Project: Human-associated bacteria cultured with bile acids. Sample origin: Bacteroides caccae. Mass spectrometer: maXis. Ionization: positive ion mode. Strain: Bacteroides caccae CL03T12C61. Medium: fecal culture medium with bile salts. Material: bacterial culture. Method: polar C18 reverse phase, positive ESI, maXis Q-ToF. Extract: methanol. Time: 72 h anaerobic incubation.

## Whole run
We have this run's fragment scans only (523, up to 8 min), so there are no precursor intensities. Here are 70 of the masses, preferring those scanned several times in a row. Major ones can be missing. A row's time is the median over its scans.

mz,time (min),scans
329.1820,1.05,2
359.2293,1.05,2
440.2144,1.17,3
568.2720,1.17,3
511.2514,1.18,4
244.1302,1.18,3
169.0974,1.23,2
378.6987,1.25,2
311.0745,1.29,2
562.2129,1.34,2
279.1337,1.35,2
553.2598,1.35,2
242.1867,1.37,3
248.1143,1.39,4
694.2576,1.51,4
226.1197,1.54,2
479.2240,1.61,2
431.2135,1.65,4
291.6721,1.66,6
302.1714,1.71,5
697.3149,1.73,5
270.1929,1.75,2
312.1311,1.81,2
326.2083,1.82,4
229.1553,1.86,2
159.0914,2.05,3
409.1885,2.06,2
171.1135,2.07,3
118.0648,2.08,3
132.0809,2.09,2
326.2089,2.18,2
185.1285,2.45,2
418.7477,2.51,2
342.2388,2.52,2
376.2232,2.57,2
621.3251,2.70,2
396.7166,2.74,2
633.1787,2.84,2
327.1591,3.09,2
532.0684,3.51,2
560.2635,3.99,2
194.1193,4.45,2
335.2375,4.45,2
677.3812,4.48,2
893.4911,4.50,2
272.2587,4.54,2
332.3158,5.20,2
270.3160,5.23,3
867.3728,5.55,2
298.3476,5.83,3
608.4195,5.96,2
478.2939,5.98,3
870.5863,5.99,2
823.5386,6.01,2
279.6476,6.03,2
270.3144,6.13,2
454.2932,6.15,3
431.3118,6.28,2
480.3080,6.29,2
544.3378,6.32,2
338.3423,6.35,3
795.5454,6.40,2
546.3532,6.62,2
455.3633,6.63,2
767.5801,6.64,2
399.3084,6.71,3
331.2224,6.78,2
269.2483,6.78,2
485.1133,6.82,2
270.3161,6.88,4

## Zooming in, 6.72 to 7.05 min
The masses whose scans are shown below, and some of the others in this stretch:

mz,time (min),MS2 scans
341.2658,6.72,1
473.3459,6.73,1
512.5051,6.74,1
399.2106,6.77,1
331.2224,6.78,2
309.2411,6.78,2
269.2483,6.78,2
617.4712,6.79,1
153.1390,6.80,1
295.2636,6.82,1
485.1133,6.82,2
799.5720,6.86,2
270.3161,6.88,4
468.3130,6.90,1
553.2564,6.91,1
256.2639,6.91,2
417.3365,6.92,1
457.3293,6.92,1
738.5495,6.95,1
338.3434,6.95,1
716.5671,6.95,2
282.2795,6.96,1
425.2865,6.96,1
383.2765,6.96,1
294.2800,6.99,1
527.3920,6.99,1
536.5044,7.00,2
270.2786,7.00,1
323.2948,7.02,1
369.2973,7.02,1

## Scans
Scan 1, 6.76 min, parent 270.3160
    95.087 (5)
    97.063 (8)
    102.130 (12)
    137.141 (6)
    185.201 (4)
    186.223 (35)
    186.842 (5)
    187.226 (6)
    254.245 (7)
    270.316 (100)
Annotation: Ion formula C18H40N+; adduct and structure open.

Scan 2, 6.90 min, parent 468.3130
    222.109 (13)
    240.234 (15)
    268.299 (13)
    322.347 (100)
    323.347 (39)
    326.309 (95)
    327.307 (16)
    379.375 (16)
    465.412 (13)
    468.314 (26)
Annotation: Tentative composition C29H42NO4+. This scan alone may not settle the call. Some main peaks are unassigned, so the spectrum may be mixed.

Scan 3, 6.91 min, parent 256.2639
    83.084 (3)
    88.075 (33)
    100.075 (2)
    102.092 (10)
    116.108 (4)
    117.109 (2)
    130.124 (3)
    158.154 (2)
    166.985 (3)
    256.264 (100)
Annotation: [M+H]+ of C16H33NO; probably Palmitamide, CCCCCCCCCCCCCCCC(N)=O or a near isomer. Confidence 0.72. Likely class: Fatty Acyls.
Peak assignments: 88.075 C4H10NO+; 100.075 C5H10NO+; 102.092 C5H12NO+; 116.108 C6H14NO+; 158.154 C9H20NO+; 256.264 precursor

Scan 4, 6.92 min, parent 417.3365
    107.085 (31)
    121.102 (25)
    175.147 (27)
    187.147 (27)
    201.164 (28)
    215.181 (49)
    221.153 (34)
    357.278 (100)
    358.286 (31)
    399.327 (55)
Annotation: Ion formula C27H45O3+; adduct and structure open. Confidence 0.99. Likely class: Steroids and steroid derivatives.
Peak assignments: 107.085 C8H11+; 121.102 C9H13+; 175.147 C13H19+; 187.147 C14H19+; 201.164 C15H21+; 221.153 C14H21O2+; 357.278 C24H37O2+; 358.286 C24H38O2+•; 399.327 C27H43O2+

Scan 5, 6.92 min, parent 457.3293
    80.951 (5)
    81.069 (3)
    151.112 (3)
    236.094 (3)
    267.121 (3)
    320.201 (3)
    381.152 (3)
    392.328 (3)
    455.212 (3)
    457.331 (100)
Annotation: Tentative composition C27H46NaO4+. This ion alone may not settle the call.

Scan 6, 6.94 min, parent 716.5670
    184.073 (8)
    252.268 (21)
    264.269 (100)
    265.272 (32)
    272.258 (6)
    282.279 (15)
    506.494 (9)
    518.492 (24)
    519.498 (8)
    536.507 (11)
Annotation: Likely the lipid HexCer 34:1;O3 (C40H77NO9, [M+H]+). Confidence 0.71.
Peak assignments: 252.268 C17H34N+; 264.269 C18H34N+; 272.258 C16H34NO2+; 282.279 C18H36NO+; 506.494 C33H64NO2+; 518.492 C34H64NO2+; 536.507 C34H66NO3+

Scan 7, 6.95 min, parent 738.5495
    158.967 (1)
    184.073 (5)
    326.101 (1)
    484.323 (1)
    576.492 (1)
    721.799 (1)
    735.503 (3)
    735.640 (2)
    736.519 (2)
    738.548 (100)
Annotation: Comes out with scan 6, and the two masses fit one molecule, C40H77NO9, as [M+H]+ there and [M+Na]+ here. Going by this scan only: Tentative composition C42H77NO7P+. This scan alone may not settle the call.

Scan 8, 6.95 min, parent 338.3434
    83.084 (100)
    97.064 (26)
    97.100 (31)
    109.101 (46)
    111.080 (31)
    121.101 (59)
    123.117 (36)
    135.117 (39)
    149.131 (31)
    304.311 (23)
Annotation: C22H44NO+; most likely C22H43NO as [M+H]+. No structure assigned. Confidence 0.78.
Peak assignments: 83.084 C6H11+; 97.064 C6H9O+; 97.100 C7H13+; 109.101 C8H13+; 111.080 C7H11O+; 121.101 C9H13+; 123.117 C9H15+; 135.117 C10H15+; 149.131 C11H17+

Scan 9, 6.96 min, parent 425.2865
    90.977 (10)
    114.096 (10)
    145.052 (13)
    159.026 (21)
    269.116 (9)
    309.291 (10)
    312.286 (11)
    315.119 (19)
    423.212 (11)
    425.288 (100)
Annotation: Tentative composition C22H42NaO6+. This scan alone may not settle the call.

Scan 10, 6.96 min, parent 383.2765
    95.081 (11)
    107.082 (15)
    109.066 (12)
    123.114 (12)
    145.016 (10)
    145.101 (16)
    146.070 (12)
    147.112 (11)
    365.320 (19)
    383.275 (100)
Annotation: Fragments with one fitting formula: 147.112 C6H15N2O2+, 145.101 C11H13+.

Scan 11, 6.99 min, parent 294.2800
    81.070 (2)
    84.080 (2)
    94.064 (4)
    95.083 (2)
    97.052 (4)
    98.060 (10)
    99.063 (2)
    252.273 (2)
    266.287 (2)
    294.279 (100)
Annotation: Ion formula C19H36NO+; adduct and structure open. This scan alone may not settle the call. Confidence 0.90.
Possible structures for C19H35NO [M+H]+ (probability): hydroxy perhexiline, OC1CCC(C(CC2CCCCN2)C2CCCCC2)CC1 (0.12); CCCCNC1CCC(C)=CCC(C)(C)C=CC(O)C1C (0.03); not listed (0.85)
Peak assignments: 81.070 C6H9+; 84.080 C5H10N+; 98.060 C5H8NO+; 294.279 precursor

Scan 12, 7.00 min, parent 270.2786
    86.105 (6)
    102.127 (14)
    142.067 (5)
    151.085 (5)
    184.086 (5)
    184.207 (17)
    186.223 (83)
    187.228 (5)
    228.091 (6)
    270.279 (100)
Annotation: Tentative composition C17H36NO+. Confidence 0.74.
Peak assignments: 102.127 C6H16N+; 184.207 C12H26N+; 186.223 C12H28N+; 270.279 precursor

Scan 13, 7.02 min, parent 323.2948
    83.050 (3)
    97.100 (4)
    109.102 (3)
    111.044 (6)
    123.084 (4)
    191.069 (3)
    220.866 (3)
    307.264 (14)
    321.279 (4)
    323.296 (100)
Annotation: Tentative composition C21H39O2+.

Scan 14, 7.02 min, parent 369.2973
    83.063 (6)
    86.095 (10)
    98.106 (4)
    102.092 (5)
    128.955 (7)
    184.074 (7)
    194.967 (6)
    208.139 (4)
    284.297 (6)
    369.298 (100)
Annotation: Fragments with one fitting formula: 86.095 C5H12N+.

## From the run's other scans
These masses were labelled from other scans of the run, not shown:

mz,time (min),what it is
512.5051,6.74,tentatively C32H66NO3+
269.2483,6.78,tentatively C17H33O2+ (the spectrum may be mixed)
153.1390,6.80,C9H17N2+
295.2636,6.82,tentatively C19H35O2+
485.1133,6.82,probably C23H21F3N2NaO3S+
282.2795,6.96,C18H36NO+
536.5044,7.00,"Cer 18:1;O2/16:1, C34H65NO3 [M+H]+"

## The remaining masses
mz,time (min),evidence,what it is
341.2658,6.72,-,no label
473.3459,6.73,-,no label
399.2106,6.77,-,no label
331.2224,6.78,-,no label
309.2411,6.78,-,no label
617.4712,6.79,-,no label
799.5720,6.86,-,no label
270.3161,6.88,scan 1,probably C18H40N+
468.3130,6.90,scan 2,tentatively C29H42NO4+ (the spectrum may be mixed)
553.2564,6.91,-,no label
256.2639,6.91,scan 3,"likely Palmitamide or an isomer, C16H33NO [M+H]+, usually a lab contaminant"
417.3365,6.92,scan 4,C27H45O3+
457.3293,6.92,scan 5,tentatively C27H46NaO4+
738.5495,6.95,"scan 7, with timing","tentatively C42H77NO7P+, though it may just be [M+Na]+ of the molecule that gives 716.5671 (likely HexCer 34:1;O3)"
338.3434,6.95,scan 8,probably C22H43NO [M+H]+
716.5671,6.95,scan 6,"likely HexCer 34:1;O3, C40H77NO9 [M+H]+"
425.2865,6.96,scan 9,tentatively C22H42NaO6+
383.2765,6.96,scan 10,no label
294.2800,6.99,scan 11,probably C19H36NO+
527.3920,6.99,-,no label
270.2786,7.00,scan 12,tentatively C17H36NO+
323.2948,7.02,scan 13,tentatively C21H39O2+
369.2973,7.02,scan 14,no label